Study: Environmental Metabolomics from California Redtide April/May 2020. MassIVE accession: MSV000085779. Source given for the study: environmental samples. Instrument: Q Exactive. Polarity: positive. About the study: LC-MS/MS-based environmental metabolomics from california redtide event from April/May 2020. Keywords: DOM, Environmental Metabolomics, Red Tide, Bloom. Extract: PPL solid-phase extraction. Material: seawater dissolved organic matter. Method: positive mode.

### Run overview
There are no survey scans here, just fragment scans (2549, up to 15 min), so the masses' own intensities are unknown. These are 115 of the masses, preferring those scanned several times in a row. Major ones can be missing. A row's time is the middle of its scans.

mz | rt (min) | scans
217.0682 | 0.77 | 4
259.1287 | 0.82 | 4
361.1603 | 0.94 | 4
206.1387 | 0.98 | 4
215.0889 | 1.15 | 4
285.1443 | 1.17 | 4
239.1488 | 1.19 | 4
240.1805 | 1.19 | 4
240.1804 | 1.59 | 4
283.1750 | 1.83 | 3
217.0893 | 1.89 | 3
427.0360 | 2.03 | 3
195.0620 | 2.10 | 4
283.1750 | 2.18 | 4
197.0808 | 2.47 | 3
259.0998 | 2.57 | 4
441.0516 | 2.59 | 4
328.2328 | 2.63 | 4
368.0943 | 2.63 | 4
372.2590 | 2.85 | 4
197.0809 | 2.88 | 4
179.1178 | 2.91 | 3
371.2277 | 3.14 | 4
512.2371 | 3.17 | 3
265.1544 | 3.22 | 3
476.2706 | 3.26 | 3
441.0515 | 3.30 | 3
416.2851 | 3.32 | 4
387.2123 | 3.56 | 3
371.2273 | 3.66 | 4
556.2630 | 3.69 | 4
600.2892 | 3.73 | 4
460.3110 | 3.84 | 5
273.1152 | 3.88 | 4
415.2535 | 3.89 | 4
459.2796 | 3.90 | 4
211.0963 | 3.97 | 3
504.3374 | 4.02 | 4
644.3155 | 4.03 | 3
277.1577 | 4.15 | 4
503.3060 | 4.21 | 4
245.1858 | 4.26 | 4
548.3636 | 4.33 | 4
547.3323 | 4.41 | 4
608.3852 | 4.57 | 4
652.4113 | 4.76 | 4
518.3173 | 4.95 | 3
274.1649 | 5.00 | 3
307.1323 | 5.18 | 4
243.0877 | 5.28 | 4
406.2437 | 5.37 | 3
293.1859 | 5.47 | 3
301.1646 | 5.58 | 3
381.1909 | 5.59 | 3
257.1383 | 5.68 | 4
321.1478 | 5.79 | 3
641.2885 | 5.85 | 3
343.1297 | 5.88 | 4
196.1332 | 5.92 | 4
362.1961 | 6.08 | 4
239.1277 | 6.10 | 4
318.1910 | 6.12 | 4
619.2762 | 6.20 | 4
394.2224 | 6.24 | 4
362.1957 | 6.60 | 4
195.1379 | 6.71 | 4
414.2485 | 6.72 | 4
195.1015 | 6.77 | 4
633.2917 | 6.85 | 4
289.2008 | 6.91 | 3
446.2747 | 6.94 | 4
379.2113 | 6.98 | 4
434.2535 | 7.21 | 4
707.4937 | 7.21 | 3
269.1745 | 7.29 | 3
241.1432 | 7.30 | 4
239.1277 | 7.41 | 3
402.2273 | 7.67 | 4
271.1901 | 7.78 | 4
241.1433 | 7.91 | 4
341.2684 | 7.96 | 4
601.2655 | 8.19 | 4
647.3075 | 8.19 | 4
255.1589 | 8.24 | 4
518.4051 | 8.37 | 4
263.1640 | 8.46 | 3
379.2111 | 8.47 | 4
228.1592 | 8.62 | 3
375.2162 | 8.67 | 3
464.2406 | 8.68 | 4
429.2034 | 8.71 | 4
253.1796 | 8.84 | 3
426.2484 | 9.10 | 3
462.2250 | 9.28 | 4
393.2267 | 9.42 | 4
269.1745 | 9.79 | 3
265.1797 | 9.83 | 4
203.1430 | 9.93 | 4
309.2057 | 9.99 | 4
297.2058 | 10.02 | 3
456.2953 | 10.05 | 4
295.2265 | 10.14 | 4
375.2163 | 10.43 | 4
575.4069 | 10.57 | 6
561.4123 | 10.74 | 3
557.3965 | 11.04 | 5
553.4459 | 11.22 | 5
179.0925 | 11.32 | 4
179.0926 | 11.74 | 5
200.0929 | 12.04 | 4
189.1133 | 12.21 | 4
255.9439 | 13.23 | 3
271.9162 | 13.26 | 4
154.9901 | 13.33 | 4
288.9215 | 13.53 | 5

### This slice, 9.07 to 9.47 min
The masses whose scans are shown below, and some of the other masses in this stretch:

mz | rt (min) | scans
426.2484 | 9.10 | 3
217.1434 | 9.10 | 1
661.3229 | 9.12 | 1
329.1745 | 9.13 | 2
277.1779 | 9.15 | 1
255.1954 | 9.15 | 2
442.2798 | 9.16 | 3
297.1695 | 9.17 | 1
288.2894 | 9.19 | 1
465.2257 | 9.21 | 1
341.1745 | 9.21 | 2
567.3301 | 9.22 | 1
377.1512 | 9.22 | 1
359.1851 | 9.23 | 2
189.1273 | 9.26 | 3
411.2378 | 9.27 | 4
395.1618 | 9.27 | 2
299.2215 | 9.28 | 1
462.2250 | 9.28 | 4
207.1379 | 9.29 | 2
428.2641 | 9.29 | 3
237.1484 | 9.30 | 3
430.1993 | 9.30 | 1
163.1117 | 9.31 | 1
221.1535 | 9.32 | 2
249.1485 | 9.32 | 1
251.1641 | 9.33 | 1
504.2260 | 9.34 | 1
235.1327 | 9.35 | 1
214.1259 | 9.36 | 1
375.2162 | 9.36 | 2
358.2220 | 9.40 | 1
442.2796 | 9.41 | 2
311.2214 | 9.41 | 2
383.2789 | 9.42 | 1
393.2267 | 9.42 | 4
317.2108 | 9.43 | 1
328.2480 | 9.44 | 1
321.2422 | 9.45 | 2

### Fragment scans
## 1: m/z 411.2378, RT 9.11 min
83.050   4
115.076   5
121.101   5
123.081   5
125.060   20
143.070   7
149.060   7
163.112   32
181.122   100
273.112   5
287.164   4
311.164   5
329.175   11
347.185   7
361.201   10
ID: Ion C22H35O7+, likely [M+H]+ of C22H34O7; structure open. (p = 0.91)

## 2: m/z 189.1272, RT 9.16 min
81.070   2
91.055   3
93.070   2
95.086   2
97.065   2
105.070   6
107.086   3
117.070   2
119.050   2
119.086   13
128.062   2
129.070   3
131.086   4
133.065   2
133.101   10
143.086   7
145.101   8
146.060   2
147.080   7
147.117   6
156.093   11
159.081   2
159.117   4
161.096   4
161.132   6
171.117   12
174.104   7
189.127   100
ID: Fragments: 171.117 C13H15+, 145.101 C11H13+, 119.086 C9H11+. Ion formula C13H17O+; adduct and structure open. (p = 1.00)

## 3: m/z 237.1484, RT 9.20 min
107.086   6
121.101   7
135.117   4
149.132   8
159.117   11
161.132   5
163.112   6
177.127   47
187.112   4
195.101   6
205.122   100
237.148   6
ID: Ion formula C14H21O3+; adduct and structure open. (p = 1.00)

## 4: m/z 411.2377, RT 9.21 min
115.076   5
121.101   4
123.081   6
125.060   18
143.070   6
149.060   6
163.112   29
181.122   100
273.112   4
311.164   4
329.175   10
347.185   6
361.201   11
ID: Assigned ions: 361.201 C21H29O5+, 329.175 C20H25O4+, 181.122 C11H17O2+, 163.112 C11H15O+, 143.070 C7H11O3+, 125.060 C7H9O2+. Ion C22H35O7+, likely [M+H]+ of C22H34O7; structure open. (p = 0.91)

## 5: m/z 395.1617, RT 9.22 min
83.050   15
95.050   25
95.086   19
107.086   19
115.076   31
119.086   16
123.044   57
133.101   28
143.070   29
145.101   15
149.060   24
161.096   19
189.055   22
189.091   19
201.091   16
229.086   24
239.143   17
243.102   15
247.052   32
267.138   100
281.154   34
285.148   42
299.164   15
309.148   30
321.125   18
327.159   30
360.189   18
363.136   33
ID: Reads as calcium adduct ion (CaC18H29NO6+). (p = 0.57)

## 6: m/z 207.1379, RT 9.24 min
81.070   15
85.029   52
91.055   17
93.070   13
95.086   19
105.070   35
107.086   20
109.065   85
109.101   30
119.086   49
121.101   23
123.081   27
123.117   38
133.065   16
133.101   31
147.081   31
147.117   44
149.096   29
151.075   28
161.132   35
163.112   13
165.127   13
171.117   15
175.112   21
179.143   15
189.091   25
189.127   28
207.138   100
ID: Assigned product ions: 119.086 C9H11+, 109.065 C7H9O+, 85.029 C4H5O2+. Ion formula C13H19O2+; adduct and structure open. (p = 1.00)

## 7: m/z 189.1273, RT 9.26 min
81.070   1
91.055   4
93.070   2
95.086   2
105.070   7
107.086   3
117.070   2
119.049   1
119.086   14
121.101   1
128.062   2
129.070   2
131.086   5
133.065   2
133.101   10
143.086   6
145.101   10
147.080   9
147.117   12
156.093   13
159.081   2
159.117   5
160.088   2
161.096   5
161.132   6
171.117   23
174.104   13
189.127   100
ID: Ion formula C13H17O+; adduct and structure open. (p = 1.00)

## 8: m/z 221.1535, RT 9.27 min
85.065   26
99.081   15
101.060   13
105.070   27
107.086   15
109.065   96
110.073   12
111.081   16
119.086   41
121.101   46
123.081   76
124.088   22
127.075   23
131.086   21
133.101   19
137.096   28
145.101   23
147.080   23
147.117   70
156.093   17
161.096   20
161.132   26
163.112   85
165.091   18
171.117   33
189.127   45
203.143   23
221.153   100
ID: Assigned ions: 189.127 C13H17O+, 163.112 C11H15O+, 147.117 C11H15+, 109.065 C7H9O+. Ion formula C14H21O2+; adduct and structure open. (p = 1.00)

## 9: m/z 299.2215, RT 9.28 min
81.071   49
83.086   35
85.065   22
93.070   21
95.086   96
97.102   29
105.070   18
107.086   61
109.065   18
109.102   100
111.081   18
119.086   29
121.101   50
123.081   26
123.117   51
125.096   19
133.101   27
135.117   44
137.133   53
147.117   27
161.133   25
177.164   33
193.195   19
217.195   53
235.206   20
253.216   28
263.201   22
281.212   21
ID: Assigned ions: 109.102 C8H13+, 95.086 C7H11+. Ion C17H31O4+, likely [M+H]+ of C17H30O4; structure open. (p = 0.84)

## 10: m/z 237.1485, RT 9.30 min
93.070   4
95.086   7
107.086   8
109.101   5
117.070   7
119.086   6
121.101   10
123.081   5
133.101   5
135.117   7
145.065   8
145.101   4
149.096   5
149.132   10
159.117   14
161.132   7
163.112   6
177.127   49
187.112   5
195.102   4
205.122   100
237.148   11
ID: Fragments: 205.122 C13H17O2+, 177.127 C12H17O+. Ion C14H21O3+, likely [M+H]+ of C14H20O3; structure open. (p = 0.90)

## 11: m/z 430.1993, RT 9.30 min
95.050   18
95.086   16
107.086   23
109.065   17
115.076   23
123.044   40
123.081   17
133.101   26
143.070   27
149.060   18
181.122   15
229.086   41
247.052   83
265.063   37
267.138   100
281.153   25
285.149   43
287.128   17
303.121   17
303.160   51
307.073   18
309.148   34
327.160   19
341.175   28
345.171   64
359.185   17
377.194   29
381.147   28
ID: By mass alone: 143.070 C7H11O3+, 123.044 C7H7O2+, 115.076 C6H11O2+, 107.086 C8H11+, 95.050 C6H7O+.

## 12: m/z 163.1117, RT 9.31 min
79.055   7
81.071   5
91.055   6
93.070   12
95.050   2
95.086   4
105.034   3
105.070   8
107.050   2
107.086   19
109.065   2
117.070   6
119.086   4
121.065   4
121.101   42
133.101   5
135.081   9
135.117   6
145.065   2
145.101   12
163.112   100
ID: Fragments: 145.101 C11H13+, 107.086 C8H11+, 93.070 C7H9+. Ion formula C11H15O+; adduct and structure open. (p = 1.00)

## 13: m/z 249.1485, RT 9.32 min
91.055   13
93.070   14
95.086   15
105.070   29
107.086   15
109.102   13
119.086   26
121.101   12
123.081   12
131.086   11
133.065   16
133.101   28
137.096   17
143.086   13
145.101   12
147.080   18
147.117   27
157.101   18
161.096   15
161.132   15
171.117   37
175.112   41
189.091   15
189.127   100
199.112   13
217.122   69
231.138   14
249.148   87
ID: Assigned ions: 217.122 C14H17O2+, 189.127 C13H17O+, 175.112 C12H15O+, 171.117 C13H15+. Ion formula C15H21O3+; adduct and structure open. (p = 1.00)

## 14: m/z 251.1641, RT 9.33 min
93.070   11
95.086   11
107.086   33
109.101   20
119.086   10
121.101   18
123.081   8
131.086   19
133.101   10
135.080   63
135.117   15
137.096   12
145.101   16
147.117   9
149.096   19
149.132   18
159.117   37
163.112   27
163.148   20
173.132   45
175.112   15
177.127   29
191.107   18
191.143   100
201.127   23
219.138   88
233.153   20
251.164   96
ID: Assigned product ions: 219.138 C14H19O2+, 191.143 C13H19O+, 173.132 C13H17+, 159.117 C12H15+, 135.080 C9H11O+, 107.086 C8H11+. Ion C15H23O3+, likely [M+H]+ of C15H22O3; structure open. (p = 0.97)

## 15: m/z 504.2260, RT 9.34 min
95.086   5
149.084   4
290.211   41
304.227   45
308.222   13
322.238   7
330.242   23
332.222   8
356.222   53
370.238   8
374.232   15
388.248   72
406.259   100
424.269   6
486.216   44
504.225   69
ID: Fragments: 486.216 C23H36NO8S+, 406.259 C23H36NO5+, 356.222 C22H30NO3+, 304.227 C19H30NO2+. Ion formula C23H38NO9S+; adduct and structure open. (p = 0.93)

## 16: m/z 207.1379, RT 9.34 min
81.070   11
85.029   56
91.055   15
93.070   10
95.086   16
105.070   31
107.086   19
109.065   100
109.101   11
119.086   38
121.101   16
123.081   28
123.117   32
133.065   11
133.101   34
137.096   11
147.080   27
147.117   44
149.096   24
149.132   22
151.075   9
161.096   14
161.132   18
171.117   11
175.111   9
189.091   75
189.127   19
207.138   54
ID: Peaks explained: 147.117 C11H15+, 123.117 C9H15+, 119.086 C9H11+, 109.065 C7H9O+, 105.070 C8H9+, 85.029 C4H5O2+. Ion formula C13H19O2+; adduct and structure open. (p = 1.00)

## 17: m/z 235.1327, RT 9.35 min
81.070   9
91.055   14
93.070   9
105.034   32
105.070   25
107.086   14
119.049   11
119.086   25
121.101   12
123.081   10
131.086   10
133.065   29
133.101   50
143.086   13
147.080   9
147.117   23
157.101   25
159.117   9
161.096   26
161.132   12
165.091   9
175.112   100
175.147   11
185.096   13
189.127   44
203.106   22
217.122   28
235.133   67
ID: Peaks explained: 189.127 C13H17O+, 175.112 C12H15O+, 105.034 C7H5O+. Ion formula C14H19O3+; adduct and structure open. (p = 1.00)

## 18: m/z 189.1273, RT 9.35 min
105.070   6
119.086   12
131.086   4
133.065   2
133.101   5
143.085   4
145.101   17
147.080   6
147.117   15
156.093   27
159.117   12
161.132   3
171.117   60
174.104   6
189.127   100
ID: Assigned ions: 171.117 C13H15+, 147.117 C11H15+, 145.101 C11H13+. Ion formula C13H17O+; adduct and structure open. (p = 1.00)

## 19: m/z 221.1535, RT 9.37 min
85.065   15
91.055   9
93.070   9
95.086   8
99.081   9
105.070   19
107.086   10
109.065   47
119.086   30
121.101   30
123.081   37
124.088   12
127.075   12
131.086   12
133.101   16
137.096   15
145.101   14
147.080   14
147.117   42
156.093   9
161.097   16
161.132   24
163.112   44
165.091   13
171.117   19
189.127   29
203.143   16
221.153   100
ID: Peaks explained: 163.112 C11H15O+, 147.117 C11H15+, 119.086 C9H11+, 109.065 C7H9O+. Ion formula C14H21O2+; adduct and structure open. (p = 1.00)

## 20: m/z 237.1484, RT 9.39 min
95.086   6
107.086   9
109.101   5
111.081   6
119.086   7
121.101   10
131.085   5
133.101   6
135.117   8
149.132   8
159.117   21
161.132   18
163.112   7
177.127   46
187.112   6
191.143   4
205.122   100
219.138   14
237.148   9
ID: Assigned product ions: 219.138 C14H19O2+, 205.122 C13H17O2+, 177.127 C12H17O+, 161.132 C12H17+, 159.117 C12H15+, 107.086 C8H11+. Ion C14H21O3+, likely [M+H]+ of C14H20O3; structure open. (p = 0.90)

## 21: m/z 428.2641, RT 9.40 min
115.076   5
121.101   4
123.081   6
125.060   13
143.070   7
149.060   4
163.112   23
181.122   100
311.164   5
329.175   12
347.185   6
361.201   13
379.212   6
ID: Fragment formulas: 361.201 C21H29O5+, 329.175 C20H25O4+, 181.122 C11H17O2+, 163.112 C11H15O+, 143.070 C7H11O3+, 125.060 C7H9O2+. Ion C22H38NO7+, likely [M+NH4]+ of C22H34O7; structure open. (p = 0.87)

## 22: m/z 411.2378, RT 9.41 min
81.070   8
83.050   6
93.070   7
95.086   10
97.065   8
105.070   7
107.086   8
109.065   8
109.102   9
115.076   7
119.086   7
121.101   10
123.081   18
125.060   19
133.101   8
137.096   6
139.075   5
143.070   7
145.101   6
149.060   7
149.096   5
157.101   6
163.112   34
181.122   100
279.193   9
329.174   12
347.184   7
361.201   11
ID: Fragments: 181.122 C11H17O2+, 163.112 C11H15O+. Ion C22H35O7+, likely [M+H]+ of C22H34O7; structure open. (p = 0.87)

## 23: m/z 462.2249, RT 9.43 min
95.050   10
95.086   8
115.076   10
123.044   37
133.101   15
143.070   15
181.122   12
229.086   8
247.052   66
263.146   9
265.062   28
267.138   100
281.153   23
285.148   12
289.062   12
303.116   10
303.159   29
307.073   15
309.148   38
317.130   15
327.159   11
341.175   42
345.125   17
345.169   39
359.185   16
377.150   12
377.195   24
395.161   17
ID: Ranked ion formulas (unconfirmed): C21H37NO8P+ 0.70. If right, neutral C21H36NO8P, [M+H]+. If C21H37NO8P+: assigned ions: 345.169 C20H25O5+, 309.148 C20H21O3+, 267.138 C18H19O2+, 247.052 C13H12O3P+.

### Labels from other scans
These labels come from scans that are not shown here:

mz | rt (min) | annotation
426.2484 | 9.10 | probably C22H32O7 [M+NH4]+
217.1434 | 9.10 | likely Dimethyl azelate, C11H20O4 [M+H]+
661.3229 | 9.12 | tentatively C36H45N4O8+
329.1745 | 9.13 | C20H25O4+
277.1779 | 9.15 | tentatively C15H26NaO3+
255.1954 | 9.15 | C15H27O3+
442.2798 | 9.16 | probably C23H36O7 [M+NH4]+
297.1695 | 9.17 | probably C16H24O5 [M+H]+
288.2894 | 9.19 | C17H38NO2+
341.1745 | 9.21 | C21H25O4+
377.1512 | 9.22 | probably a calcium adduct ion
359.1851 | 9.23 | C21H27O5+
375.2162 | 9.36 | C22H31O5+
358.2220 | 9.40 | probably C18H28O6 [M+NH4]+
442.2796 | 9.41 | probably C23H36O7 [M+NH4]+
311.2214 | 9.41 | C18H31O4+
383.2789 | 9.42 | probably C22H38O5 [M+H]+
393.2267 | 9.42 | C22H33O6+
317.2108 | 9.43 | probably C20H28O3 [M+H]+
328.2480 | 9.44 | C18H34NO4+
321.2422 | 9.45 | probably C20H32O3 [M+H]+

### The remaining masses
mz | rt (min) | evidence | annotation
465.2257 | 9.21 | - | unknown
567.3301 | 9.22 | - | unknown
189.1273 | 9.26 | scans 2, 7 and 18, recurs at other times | C13H17O+ (perhaps background, or a peak's tail)
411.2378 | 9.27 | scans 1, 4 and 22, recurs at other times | probably C22H34O7 [M+H]+ (perhaps background, or a peak's tail)
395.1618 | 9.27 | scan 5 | probably a calcium adduct ion
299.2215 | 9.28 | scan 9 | probably C17H30O4 [M+H]+
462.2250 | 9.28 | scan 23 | unknown
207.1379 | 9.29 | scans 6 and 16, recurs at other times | C13H19O2+ (perhaps background, or a peak's tail)
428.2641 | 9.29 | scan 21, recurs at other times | probably C22H34O7 [M+NH4]+ (perhaps background, or a peak's tail)
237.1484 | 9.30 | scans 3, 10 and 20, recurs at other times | probably C14H20O3 [M+H]+ (perhaps background, or a peak's tail)
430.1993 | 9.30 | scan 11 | unknown
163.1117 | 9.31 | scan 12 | C11H15O+
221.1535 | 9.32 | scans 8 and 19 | C14H21O2+
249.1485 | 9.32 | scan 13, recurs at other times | C15H21O3+ (perhaps background, or a peak's tail)
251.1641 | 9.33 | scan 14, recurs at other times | probably C15H22O3 [M+H]+ (perhaps background, or a peak's tail)
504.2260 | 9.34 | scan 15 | C23H38NO9S+
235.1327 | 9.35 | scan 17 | C14H19O3+
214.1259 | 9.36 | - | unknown